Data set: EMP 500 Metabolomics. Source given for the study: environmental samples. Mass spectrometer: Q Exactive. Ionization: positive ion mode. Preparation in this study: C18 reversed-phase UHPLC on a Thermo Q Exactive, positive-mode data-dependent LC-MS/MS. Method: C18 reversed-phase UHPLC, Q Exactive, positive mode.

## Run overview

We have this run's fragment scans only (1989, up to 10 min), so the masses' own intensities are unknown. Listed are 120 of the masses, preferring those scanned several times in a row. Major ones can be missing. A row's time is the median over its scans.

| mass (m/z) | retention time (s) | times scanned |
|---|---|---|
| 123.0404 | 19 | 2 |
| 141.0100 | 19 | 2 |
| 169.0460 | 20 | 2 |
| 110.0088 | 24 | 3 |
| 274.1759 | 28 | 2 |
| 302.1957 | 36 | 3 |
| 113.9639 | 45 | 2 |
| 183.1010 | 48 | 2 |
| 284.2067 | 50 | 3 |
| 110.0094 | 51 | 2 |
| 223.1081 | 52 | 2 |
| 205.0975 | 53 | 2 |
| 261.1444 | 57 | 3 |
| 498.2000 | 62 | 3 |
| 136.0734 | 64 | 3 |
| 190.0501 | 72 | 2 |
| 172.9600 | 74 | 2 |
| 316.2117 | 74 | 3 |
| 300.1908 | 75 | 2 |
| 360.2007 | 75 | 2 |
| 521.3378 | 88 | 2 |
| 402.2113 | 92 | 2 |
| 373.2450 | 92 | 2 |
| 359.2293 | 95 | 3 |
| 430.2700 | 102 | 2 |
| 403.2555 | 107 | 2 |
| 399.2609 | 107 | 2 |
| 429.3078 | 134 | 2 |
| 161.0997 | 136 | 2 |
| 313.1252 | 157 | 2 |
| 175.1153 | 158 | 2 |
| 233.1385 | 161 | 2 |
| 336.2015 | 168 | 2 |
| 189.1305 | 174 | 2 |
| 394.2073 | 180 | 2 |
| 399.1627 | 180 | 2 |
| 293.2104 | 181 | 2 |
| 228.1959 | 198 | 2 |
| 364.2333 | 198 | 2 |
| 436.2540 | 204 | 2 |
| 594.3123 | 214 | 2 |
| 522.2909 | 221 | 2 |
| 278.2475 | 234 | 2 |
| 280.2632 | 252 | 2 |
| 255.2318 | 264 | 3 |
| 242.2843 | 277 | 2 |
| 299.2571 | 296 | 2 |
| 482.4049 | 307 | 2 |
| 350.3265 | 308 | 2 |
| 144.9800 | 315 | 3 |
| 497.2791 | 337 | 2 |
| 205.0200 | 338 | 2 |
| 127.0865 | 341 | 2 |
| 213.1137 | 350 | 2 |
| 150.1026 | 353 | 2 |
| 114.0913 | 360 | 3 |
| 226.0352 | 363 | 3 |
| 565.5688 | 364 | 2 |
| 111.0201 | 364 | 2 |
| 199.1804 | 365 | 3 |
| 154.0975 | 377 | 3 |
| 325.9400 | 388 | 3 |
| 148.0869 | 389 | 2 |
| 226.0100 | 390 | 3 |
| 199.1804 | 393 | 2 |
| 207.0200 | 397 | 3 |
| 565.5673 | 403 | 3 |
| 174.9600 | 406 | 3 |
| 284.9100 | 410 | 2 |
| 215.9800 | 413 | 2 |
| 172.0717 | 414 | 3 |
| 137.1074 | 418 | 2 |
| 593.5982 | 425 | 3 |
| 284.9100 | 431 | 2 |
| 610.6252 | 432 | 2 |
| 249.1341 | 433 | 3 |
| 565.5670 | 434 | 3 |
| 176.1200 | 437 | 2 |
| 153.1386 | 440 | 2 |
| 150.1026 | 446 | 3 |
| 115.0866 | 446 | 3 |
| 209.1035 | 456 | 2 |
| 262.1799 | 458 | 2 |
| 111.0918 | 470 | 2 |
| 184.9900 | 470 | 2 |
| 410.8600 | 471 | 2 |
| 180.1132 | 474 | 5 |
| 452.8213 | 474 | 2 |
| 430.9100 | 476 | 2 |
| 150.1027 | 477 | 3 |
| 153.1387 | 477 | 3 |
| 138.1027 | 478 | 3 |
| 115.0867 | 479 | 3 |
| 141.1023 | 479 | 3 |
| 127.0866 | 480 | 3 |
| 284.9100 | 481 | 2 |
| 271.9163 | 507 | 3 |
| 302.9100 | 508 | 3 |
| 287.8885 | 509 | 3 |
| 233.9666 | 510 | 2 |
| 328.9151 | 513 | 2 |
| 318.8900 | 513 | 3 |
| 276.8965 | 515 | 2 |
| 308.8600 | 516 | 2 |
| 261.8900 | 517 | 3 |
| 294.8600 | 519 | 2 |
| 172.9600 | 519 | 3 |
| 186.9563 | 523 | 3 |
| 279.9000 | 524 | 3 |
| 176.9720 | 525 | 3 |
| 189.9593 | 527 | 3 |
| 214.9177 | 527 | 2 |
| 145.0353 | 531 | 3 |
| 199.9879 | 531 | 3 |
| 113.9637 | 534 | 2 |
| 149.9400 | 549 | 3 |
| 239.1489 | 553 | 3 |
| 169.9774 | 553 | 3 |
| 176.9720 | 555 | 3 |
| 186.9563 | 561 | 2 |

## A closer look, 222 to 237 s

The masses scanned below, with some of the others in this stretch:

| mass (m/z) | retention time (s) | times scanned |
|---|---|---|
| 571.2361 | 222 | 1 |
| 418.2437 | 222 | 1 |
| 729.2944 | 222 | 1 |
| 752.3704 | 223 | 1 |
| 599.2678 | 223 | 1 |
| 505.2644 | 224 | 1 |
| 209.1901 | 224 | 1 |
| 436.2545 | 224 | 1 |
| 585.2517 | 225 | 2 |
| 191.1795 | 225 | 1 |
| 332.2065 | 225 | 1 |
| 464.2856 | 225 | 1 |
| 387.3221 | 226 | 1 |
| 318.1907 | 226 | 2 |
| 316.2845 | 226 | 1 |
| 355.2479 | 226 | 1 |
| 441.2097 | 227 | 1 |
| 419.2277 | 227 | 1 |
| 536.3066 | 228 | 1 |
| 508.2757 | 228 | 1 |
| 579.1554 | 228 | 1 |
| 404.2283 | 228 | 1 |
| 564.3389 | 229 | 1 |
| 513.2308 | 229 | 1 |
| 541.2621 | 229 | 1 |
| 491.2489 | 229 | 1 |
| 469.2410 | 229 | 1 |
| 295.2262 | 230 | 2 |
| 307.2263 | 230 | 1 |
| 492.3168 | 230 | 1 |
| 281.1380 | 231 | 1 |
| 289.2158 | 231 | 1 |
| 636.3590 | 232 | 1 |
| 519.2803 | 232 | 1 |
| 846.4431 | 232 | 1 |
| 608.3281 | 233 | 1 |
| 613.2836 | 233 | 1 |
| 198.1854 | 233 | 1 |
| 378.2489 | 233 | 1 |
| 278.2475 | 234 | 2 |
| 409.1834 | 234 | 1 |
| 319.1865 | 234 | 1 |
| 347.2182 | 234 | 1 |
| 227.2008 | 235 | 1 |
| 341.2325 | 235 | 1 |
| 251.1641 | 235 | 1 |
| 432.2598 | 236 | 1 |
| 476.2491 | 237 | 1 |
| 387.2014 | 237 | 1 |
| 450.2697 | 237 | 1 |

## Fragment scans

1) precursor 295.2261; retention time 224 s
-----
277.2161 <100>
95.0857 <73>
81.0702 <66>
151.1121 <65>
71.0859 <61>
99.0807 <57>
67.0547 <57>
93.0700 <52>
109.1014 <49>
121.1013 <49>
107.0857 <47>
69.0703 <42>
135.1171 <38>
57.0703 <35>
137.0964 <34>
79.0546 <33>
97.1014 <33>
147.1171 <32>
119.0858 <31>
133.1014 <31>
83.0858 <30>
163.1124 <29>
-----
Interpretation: Ion formula C18H31O3+; adduct and structure open.
Annotated peaks: 57.0703: C4H9+ | 67.0547: C5H7+ | 69.0703: C5H9+ | 71.0859: C5H11+ | 79.0546: C6H7+ | 81.0702: C6H9+ | 83.0858: C6H11+ | 93.0700: C7H9+ | 95.0857: C7H11+ | 97.1014: C7H13+ | 99.0807: C6H11O+ | 107.0857: C8H11+ | 109.1014: C8H13+ | 119.0858: C9H11+ | 121.1013: C9H13+ | 133.1014: C10H13+ | 135.1171: C10H15+ | 137.0964: C9H13O+ | 147.1171: C11H15+ | 151.1121: C10H15O+ | 163.1124: C11H15O+ | 277.2161: C18H29O2+

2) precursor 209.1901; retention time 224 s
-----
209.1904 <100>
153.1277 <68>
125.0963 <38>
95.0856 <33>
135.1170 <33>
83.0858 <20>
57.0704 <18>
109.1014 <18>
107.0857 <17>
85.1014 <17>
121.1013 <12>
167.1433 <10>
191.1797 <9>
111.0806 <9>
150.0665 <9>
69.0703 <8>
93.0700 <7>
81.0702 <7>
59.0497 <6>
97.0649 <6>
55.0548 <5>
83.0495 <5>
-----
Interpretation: Ion formula C14H25O+; adduct and structure open.
Annotated peaks: 55.0548: C4H7+ | 57.0704: C4H9+ | 59.0497: C3H7O+ | 69.0703: C5H9+ | 81.0702: C6H9+ | 83.0495: C5H7O+ | 83.0858: C6H11+ | 85.1014: C6H13+ | 93.0700: C7H9+ | 95.0856: C7H11+ | 97.0649: C6H9O+ | 107.0857: C8H11+ | 109.1014: C8H13+ | 111.0806: C7H11O+ | 121.1013: C9H13+ | 125.0963: C8H13O+ | 135.1170: C10H15+ | 153.1277: C10H17O+ | 167.1433: C11H19O+ | 191.1797: C14H23+ | 209.1904: precursor

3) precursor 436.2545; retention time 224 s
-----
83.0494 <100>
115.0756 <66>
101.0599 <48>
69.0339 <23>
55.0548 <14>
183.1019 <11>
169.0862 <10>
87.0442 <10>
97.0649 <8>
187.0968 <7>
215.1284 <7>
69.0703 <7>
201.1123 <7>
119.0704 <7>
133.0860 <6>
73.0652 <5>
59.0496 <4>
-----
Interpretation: C20H38NO9+; most likely C20H34O9 as [M+NH4]+. No structure assigned.
Annotated peaks: 55.0548: C4H7+ | 59.0496: C3H7O+ | 69.0339: C4H5O+ | 69.0703: C5H9+ | 73.0652: C4H9O+ | 83.0494: C5H7O+ | 87.0442: C4H7O2+ | 97.0649: C6H9O+ | 101.0599: C5H9O2+ | 115.0756: C6H11O2+ | 119.0704: C5H11O3+ | 133.0860: C6H13O3+ | 169.0862: C9H13O3+ | 183.1019: C10H15O3+ | 187.0968: C9H15O4+ | 201.1123: C10H17O4+ | 215.1284: C11H19O4+

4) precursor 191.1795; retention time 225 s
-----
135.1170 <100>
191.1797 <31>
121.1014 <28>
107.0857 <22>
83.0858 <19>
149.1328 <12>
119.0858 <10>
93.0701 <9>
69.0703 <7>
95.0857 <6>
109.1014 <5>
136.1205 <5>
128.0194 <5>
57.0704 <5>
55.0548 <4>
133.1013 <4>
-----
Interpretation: Ion formula C14H23+; adduct and structure open.
Annotated peaks: 55.0548: C4H7+ | 57.0704: C4H9+ | 69.0703: C5H9+ | 83.0858: C6H11+ | 93.0701: C7H9+ | 95.0857: C7H11+ | 107.0857: C8H11+ | 109.1014: C8H13+ | 119.0858: C9H11+ | 121.1014: C9H13+ | 133.1013: C10H13+ | 135.1170: C10H15+ | 149.1328: C11H17+ | 191.1797: precursor

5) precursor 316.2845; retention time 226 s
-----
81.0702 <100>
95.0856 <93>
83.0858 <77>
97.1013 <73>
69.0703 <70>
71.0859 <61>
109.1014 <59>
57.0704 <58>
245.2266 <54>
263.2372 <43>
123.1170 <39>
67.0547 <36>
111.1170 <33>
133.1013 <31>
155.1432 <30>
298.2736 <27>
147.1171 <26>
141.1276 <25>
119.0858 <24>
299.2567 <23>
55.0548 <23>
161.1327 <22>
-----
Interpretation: Ion formula C18H38NO3+; adduct and structure open.
Annotated peaks: 55.0548: C4H7+ | 57.0704: C4H9+ | 67.0547: C5H7+ | 69.0703: C5H9+ | 71.0859: C5H11+ | 81.0702: C6H9+ | 83.0858: C6H11+ | 95.0856: C7H11+ | 97.1013: C7H13+ | 109.1014: C8H13+ | 111.1170: C8H15+ | 119.0858: C9H11+ | 123.1170: C9H15+ | 133.1013: C10H13+ | 141.1276: C9H17O+ | 147.1171: C11H15+ | 155.1432: C10H19O+ | 161.1327: C12H17+ | 245.2266: C18H29+ | 263.2372: C18H31O+ | 298.2736: C18H36NO2+ | 299.2567: C18H35O3+

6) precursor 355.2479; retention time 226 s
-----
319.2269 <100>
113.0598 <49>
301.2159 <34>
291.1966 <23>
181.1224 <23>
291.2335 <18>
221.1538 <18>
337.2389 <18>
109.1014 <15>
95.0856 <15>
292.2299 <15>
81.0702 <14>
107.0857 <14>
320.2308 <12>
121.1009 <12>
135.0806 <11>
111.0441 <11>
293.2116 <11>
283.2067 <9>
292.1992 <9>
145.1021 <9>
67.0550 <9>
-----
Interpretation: C20H35O5+; most likely C20H34O5 as [M+H]+. No structure assigned.
Annotated peaks: 67.0550: C5H7+ | 81.0702: C6H9+ | 95.0856: C7H11+ | 107.0857: C8H11+ | 109.1014: C8H13+ | 111.0441: C6H7O2+ | 113.0598: C6H9O2+ | 121.1009: C9H13+ | 135.0806: C9H11O+ | 145.1021: C11H13+ | 181.1224: C11H17O2+ | 221.1538: C14H21O2+ | 283.2067: C20H27O+ | 291.1966: C18H27O3+ | 291.2335: C19H31O2+ | 293.2116: C18H29O3+ | 301.2159: C20H29O2+ | 319.2269: C20H31O3+ | 337.2389: C20H33O4+

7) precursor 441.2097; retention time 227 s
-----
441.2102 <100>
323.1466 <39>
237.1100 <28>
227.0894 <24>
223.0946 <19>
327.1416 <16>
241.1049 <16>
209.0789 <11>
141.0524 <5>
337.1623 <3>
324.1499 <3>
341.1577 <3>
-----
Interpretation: Appears at about the same time as scan 3, and the two masses fit one molecule, C20H34O9, as [M+NH4]+ there and [M+Na]+ here. The ion is then C20H34NaO9+.
Annotated peaks: 141.0524: C5H10NaO3+ | 209.0789: C9H14NaO4+ | 223.0946: C10H16NaO4+ | 227.0894: C9H16NaO5+ | 237.1100: C11H18NaO4+ | 241.1049: C10H18NaO5+ | 323.1466: C15H24NaO6+ | 327.1416: C14H24NaO7+ | 337.1623: C16H26NaO6+ | 441.2102: precursor

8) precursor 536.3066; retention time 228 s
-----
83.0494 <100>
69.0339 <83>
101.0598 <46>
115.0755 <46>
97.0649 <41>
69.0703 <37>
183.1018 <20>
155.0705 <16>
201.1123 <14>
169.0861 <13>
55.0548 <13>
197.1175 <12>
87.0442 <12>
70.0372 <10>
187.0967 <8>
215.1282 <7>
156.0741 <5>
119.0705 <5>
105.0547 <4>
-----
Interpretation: C25H46NO11+; most likely C25H42O11 as [M+NH4]+. No structure assigned. Likely class: Carboxylic acids and derivatives.
Annotated peaks: 55.0548: C4H7+ | 69.0339: C4H5O+ | 69.0703: C5H9+ | 83.0494: C5H7O+ | 87.0442: C4H7O2+ | 97.0649: C6H9O+ | 101.0598: C5H9O2+ | 105.0547: C4H9O3+ | 115.0755: C6H11O2+ | 119.0705: C5H11O3+ | 155.0705: C8H11O3+ | 169.0861: C9H13O3+ | 183.1018: C10H15O3+ | 187.0967: C9H15O4+ | 197.1175: C11H17O3+ | 201.1123: C10H17O4+ | 215.1282: C11H19O4+

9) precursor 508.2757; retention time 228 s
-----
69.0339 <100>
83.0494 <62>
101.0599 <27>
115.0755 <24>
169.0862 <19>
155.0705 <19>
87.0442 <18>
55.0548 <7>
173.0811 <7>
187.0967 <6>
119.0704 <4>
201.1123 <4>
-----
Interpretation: C23H42NO11+; most likely C23H38O11 as [M+NH4]+. No structure assigned.
Annotated peaks: 55.0548: C4H7+ | 69.0339: C4H5O+ | 83.0494: C5H7O+ | 87.0442: C4H7O2+ | 101.0599: C5H9O2+ | 115.0755: C6H11O2+ | 119.0704: C5H11O3+ | 155.0705: C8H11O3+ | 169.0862: C9H13O3+ | 173.0811: C8H13O4+ | 187.0967: C9H15O4+ | 201.1123: C10H17O4+

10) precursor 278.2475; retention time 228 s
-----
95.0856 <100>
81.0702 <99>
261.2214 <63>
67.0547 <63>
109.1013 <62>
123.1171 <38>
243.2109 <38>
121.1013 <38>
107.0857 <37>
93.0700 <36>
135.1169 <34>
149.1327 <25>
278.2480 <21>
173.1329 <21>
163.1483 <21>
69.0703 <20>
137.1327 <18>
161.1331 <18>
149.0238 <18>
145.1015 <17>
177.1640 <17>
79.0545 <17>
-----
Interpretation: Ion formula C18H32NO+; adduct and structure open.
Annotated peaks: 67.0547: C5H7+ | 69.0703: C5H9+ | 79.0545: C6H7+ | 81.0702: C6H9+ | 93.0700: C7H9+ | 95.0856: C7H11+ | 107.0857: C8H11+ | 109.1013: C8H13+ | 121.1013: C9H13+ | 123.1171: C9H15+ | 135.1169: C10H15+ | 137.1327: C10H17+ | 145.1015: C11H13+ | 149.1327: C11H17+ | 161.1331: C12H17+ | 163.1483: C12H19+ | 177.1640: C13H21+ | 243.2109: C18H27+ | 261.2214: C18H29O+ | 278.2480: precursor

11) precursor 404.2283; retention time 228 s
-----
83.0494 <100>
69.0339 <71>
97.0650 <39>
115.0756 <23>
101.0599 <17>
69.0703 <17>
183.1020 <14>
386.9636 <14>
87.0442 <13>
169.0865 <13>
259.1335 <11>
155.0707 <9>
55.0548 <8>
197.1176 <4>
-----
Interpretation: C19H34NO8+; most likely C19H30O8 as [M+NH4]+. No structure assigned.
Annotated peaks: 55.0548: C4H7+ | 69.0339: C4H5O+ | 69.0703: C5H9+ | 83.0494: C5H7O+ | 87.0442: C4H7O2+ | 97.0650: C6H9O+ | 101.0599: C5H9O2+ | 115.0756: C6H11O2+ | 155.0707: C8H11O3+ | 169.0865: C9H13O3+ | 183.1020: C10H15O3+ | 197.1176: C11H17O3+ | 259.1335: C16H19O3+

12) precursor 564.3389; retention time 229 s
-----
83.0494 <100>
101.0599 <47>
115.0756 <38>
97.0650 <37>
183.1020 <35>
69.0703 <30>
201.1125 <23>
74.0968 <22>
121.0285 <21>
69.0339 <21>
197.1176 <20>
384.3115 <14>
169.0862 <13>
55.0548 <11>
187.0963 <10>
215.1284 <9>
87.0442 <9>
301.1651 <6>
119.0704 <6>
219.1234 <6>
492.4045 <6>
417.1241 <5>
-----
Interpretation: Ion formula C27H50NO11+; adduct and structure open.
Annotated peaks: 55.0548: C4H7+ | 69.0339: C4H5O+ | 69.0703: C5H9+ | 83.0494: C5H7O+ | 87.0442: C4H7O2+ | 97.0650: C6H9O+ | 101.0599: C5H9O2+ | 115.0756: C6H11O2+ | 119.0704: C5H11O3+ | 121.0285: C7H5O2+ | 169.0862: C9H13O3+ | 183.1020: C10H15O3+ | 187.0963: C9H15O4+ | 197.1176: C11H17O3+ | 201.1125: C10H17O4+ | 215.1284: C11H19O4+ | 219.1234: C10H19O5+ | 301.1651: C15H25O6+ | 384.3115: C22H42NO4+

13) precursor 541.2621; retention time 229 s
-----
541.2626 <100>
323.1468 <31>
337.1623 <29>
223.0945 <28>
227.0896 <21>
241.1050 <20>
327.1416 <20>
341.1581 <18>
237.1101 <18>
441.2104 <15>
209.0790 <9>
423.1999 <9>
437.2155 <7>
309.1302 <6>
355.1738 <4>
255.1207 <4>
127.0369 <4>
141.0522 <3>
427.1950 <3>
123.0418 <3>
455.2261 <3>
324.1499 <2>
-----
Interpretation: Elutes with scan 8, and together they fit one molecule, C25H42O11, as [M+NH4]+ there and [M+Na]+ here. That would make the ion C25H42NaO11+.
Annotated peaks: 123.0418: C5H8NaO2+ | 127.0369: C4H8NaO3+ | 141.0522: C5H10NaO3+ | 209.0790: C9H14NaO4+ | 223.0945: C10H16NaO4+ | 227.0896: C9H16NaO5+ | 237.1101: C11H18NaO4+ | 241.1050: C10H18NaO5+ | 255.1207: C11H20NaO5+ | 309.1302: C14H22NaO6+ | 323.1468: C15H24NaO6+ | 327.1416: C14H24NaO7+ | 337.1623: C16H26NaO6+ | 541.2626: precursor

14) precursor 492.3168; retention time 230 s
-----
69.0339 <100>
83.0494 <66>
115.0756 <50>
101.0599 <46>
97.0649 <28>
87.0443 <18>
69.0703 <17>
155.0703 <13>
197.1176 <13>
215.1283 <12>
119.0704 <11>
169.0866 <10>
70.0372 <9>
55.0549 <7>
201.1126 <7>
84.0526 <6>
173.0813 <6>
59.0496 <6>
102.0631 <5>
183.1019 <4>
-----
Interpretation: Tentative composition C24H46NO9+. A better scan would help confirm this.
Annotated peaks: 55.0549: C4H7+ | 59.0496: C3H7O+ | 69.0339: C4H5O+ | 69.0703: C5H9+ | 83.0494: C5H7O+ | 87.0443: C4H7O2+ | 97.0649: C6H9O+ | 101.0599: C5H9O2+ | 115.0756: C6H11O2+ | 119.0704: C5H11O3+ | 155.0703: C8H11O3+ | 169.0866: C9H13O3+ | 173.0813: C8H13O4+ | 183.1019: C10H15O3+ | 197.1176: C11H17O3+ | 201.1126: C10H17O4+ | 215.1283: C11H19O4+

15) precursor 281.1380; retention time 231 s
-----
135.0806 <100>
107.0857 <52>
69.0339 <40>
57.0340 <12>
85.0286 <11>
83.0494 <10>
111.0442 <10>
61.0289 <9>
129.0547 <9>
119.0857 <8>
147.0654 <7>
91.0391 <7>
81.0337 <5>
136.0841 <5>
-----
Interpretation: Ion formula C15H21O5+; adduct and structure open.
Annotated peaks: 57.0340: C3H5O+ | 61.0289: C2H5O2+ | 69.0339: C4H5O+ | 81.0337: C5H5O+ | 83.0494: C5H7O+ | 85.0286: C4H5O2+ | 91.0391: C3H7O3+ | 107.0857: C8H11+ | 111.0442: C6H7O2+ | 119.0857: C9H11+ | 129.0547: C6H9O3+ | 135.0806: C9H11O+ | 147.0654: C6H11O4+
Possible structures for C15H22O6 [M+H-H2O]+ (probability): Cc1ccc(C2OC(CO)C(O)C(C(O)CO)O2)cc1C: 0.27 | Cc1ccc(C2OCC(O)C(C(O)C(O)CO)O2)cc1C: 0.09 | Cc1ccc(C2OCC(O)C(C(O)C(O)CO)O2)c(C)c1: 0.07 | something else: 0.57

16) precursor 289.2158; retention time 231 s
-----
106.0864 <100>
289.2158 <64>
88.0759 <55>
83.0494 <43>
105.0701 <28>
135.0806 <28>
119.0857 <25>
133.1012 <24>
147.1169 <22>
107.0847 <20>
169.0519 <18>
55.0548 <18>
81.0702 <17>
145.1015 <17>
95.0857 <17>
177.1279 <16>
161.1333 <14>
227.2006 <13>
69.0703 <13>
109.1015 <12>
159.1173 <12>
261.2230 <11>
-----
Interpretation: Ion formula C19H29O2+; adduct and structure open.
Annotated peaks: 55.0548: C4H7+ | 69.0703: C5H9+ | 81.0702: C6H9+ | 83.0494: C5H7O+ | 95.0857: C7H11+ | 105.0701: C8H9+ | 107.0847: C8H11+ | 109.1015: C8H13+ | 119.0857: C9H11+ | 133.1012: C10H13+ | 135.0806: C9H11O+ | 145.1015: C11H13+ | 147.1169: C11H15+ | 159.1173: C12H15+ | 161.1333: C12H17+ | 177.1279: C12H17O+ | 261.2230: C18H29O+ | 289.2158: precursor

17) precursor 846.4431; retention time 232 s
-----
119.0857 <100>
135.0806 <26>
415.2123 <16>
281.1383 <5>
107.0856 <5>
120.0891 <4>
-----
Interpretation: Tentative composition C48H64NO12+. This ion alone may not settle the call.
Annotated peaks: 107.0856: C8H11+ | 119.0857: C9H11+ | 135.0806: C9H11O+ | 281.1383: C15H21O5+ | 415.2123: C24H31O6+

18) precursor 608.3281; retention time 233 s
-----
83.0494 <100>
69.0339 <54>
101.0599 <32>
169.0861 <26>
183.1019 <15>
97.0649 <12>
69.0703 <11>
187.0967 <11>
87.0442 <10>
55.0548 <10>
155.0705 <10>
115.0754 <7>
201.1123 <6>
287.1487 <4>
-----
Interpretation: C28H50NO13+; most likely C28H46O13 as [M+NH4]+. No structure assigned. Likely class: Carboxylic acids and derivatives.
Annotated peaks: 55.0548: C4H7+ | 69.0339: C4H5O+ | 69.0703: C5H9+ | 83.0494: C5H7O+ | 87.0442: C4H7O2+ | 97.0649: C6H9O+ | 101.0599: C5H9O2+ | 115.0754: C6H11O2+ | 155.0705: C8H11O3+ | 169.0861: C9H13O3+ | 183.1019: C10H15O3+ | 187.0967: C9H15O4+ | 201.1123: C10H17O4+ | 287.1487: C14H23O6+

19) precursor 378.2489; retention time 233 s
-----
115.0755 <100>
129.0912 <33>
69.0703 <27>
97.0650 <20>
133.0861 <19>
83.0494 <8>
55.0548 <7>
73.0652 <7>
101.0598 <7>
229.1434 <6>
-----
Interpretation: C18H36NO7+; most likely C18H32O7 as [M+NH4]+. No structure assigned.
Annotated peaks: 55.0548: C4H7+ | 69.0703: C5H9+ | 73.0652: C4H9O+ | 83.0494: C5H7O+ | 97.0650: C6H9O+ | 101.0598: C5H9O2+ | 115.0755: C6H11O2+ | 129.0912: C7H13O2+ | 133.0861: C6H13O3+ | 229.1434: C12H21O4+

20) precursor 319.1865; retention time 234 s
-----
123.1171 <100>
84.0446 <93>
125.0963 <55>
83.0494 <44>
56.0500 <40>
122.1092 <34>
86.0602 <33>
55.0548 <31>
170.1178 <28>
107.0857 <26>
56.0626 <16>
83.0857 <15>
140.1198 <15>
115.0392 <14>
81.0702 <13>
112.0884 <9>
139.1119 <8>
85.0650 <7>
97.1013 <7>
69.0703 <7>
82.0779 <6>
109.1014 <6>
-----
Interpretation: C14H27N2O6+; most likely C14H23NO6 as [M+NH4]+. No structure assigned. This ion alone may not settle the call.
Annotated peaks: 55.0548: C4H7+ | 56.0500: C3H6N+ | 69.0703: C5H9+ | 81.0702: C6H9+ | 83.0494: C5H7O+ | 83.0857: C6H11+ | 84.0446: C4H6NO+ | 85.0650: C5H9O+ | 86.0602: C4H8NO+ | 97.1013: C7H13+ | 107.0857: C8H11+ | 109.1014: C8H13+ | 115.0392: C5H7O3+ | 123.1171: C9H15+ | 125.0963: C8H13O+ | 139.1119: C9H15O+ | 170.1178: C9H16NO2+

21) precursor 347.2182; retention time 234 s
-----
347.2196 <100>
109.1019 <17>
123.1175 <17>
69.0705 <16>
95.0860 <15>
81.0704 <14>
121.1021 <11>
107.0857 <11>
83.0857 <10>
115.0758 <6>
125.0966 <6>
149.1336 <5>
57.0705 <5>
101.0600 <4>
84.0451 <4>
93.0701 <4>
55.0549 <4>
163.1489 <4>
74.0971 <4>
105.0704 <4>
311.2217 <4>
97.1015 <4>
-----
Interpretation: C19H32NaO4+; most likely C19H32O4 as [M+Na]+. No structure assigned. A better scan would help confirm this.
Annotated peaks: 55.0549: C4H7+ | 57.0705: C4H9+ | 69.0705: C5H9+ | 81.0704: C6H9+ | 83.0857: C6H11+ | 93.0701: C7H9+ | 95.0860: C7H11+ | 97.1015: C7H13+ | 101.0600: C5H9O2+ | 105.0704: C8H9+ | 107.0857: C8H11+ | 109.1019: C8H13+ | 115.0758: C6H11O2+ | 121.1021: C9H13+ | 123.1175: C9H15+ | 125.0966: C8H13O+ | 149.1336: C11H17+ | 163.1489: C12H19+ | 347.2196: precursor

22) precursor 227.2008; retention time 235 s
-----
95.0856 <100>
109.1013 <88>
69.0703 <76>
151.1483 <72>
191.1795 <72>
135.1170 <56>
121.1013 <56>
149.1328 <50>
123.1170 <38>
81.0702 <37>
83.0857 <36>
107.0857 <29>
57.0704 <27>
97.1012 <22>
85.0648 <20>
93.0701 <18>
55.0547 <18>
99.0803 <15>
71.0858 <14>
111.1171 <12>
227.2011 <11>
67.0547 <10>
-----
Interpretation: C14H27O2+; most likely C14H26O2 as [M+H]+. No structure assigned.
Annotated peaks: 55.0547: C4H7+ | 57.0704: C4H9+ | 67.0547: C5H7+ | 69.0703: C5H9+ | 71.0858: C5H11+ | 81.0702: C6H9+ | 83.0857: C6H11+ | 85.0648: C5H9O+ | 93.0701: C7H9+ | 95.0856: C7H11+ | 97.1012: C7H13+ | 99.0803: C6H11O+ | 107.0857: C8H11+ | 109.1013: C8H13+ | 111.1171: C8H15+ | 121.1013: C9H13+ | 123.1170: C9H15+ | 149.1328: C11H17+ | 151.1483: C11H19+ | 191.1795: C14H23+ | 227.2011: precursor

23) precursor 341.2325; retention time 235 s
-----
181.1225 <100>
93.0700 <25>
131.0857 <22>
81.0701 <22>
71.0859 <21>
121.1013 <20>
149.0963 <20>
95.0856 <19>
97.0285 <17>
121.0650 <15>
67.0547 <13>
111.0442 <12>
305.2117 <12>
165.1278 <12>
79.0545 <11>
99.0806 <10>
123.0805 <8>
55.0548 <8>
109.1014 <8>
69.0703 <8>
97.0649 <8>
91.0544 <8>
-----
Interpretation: C19H33O5+; most likely C19H32O5 as [M+H]+. No structure assigned.
Annotated peaks: 55.0548: C4H7+ | 67.0547: C5H7+ | 69.0703: C5H9+ | 71.0859: C5H11+ | 79.0545: C6H7+ | 81.0701: C6H9+ | 91.0544: C7H7+ | 93.0700: C7H9+ | 95.0856: C7H11+ | 97.0285: C5H5O2+ | 97.0649: C6H9O+ | 99.0806: C6H11O+ | 109.1014: C8H13+ | 111.0442: C6H7O2+ | 121.0650: C8H9O+ | 121.1013: C9H13+ | 123.0805: C8H11O+ | 131.0857: C10H11+ | 149.0963: C10H13O+ | 165.1278: C11H17O+ | 181.1225: C11H17O2+ | 305.2117: C19H29O3+

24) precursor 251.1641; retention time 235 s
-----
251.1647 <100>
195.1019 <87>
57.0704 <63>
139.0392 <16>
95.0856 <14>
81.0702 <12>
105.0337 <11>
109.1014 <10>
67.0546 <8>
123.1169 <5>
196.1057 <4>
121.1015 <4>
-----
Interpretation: C15H23O3+; most likely C15H22O3 as [M+H]+. No structure assigned.
Annotated peaks: 57.0704: C4H9+ | 67.0546: C5H7+ | 81.0702: C6H9+ | 95.0856: C7H11+ | 105.0337: C7H5O+ | 109.1014: C8H13+ | 121.1015: C9H13+ | 123.1169: C9H15+ | 139.0392: C7H7O3+ | 195.1019: C11H15O3+ | 251.1647: precursor
Possible structures for C15H22O3 [M+H]+ (probability): 3,5-Di-Tert-Butyl-4-Hydroxybenzoic Acid, CC(C)(C)c1cc(C(=O)O)cc(C(C)(C)C)c1O: 0.15 | something else: 0.85

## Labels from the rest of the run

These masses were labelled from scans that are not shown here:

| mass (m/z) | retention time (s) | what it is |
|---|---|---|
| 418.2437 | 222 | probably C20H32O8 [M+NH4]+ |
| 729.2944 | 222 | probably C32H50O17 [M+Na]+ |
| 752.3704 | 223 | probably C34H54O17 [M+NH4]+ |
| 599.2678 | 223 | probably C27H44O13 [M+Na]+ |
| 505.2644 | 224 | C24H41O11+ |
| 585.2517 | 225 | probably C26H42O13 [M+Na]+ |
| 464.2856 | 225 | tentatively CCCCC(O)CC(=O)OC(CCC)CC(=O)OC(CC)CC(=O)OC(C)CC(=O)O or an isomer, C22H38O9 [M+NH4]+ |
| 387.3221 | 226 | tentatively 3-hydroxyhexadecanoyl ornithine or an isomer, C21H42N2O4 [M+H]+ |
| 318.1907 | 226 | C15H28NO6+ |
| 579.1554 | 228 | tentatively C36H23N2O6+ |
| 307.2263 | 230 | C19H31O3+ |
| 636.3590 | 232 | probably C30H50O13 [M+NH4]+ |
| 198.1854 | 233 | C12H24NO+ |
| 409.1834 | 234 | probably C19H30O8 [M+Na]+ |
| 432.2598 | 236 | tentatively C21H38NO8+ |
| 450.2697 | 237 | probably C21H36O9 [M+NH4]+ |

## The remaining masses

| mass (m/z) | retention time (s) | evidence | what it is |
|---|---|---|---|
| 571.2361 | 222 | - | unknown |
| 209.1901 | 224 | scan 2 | C14H25O+ |
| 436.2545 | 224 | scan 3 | probably C20H34O9 [M+NH4]+ |
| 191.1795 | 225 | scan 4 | C14H23+ |
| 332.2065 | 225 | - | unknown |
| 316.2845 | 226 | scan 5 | C18H38NO3+ |
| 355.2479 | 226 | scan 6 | probably C20H34O5 [M+H]+ |
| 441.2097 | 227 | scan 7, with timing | probably [M+Na]+ of the molecule that gives 436.2545 (C20H34O9) |
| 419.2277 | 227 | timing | probably [M+H]+ of the molecule that gives 436.2545 (C20H34O9) |
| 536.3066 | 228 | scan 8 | probably C25H42O11 [M+NH4]+ |
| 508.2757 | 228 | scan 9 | probably C23H38O11 [M+NH4]+ |
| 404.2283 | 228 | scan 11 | probably C19H30O8 [M+NH4]+ |
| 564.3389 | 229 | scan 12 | C27H50NO11+ |
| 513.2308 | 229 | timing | probably [M+Na]+ of the molecule that gives 508.2757 (C23H38O11) |
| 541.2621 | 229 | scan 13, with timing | probably [M+Na]+ of the molecule that gives 536.3066 (C25H42O11) |
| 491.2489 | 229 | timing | probably [M+H]+ of the molecule that gives 508.2757 (C23H38O11) |
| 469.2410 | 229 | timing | probably [M+Na]+ of the molecule that gives 464.2856 (C22H38O9) |
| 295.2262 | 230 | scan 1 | C18H31O3+ |
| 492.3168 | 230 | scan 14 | tentatively C24H46NO9+ |
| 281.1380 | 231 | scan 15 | C15H21O5+ |
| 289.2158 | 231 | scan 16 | C19H29O2+ |
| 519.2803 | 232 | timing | probably [M+H]+ of the molecule that gives 536.3066 (C25H42O11) |
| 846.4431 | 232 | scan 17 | tentatively C48H64NO12+ |
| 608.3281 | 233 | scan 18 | probably C28H46O13 [M+NH4]+ |
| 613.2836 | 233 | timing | probably [M+Na]+ of the molecule that gives 608.3281 (C28H46O13) |
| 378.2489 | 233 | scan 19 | probably C18H32O7 [M+NH4]+ |
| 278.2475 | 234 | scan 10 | C18H32NO+ |
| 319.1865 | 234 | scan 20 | probably C14H23NO6 [M+NH4]+ |
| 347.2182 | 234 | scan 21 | probably C19H32O4 [M+Na]+ |
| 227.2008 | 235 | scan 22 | probably C14H26O2 [M+H]+ |
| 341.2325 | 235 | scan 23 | probably C19H32O5 [M+H]+ |
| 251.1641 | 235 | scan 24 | probably C15H22O3 [M+H]+ |
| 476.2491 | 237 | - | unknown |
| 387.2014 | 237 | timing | probably [M+H]+ of the molecule that gives 409.1834 (C19H30O8) |

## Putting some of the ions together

- At 224 s, 3 masses probably come from one molecule, C20H34O9: 436.2545 [M+NH4]+, 419.2277 [M+H]+ and 441.2097 [M+Na]+.
- At 225 s, 2 masses probably come from one molecule, tentatively CCCCC(O)CC(=O)OC(CCC)CC(=O)OC(CC)CC(=O)OC(C)CC(=O)O or an isomer (C22H38O9): 464.2856 [M+NH4]+ and 469.2410 [M+Na]+.
- At 228 s, 3 masses probably come from one molecule, C25H42O11: 536.3066 [M+NH4]+, 519.2803 [M+H]+ and 541.2621 [M+Na]+.
- At 228 s, 3 masses probably come from one molecule, C23H38O11: 508.2757 [M+NH4]+, 491.2489 [M+H]+ and 513.2308 [M+Na]+.
- At 233 s, 2 masses probably come from one molecule, C28H46O13: 608.3281 [M+NH4]+ and 613.2836 [M+Na]+.
- At 234 s, 2 masses probably come from one molecule, C19H30O8: 409.1834 [M+Na]+ and 387.2014 [M+H]+.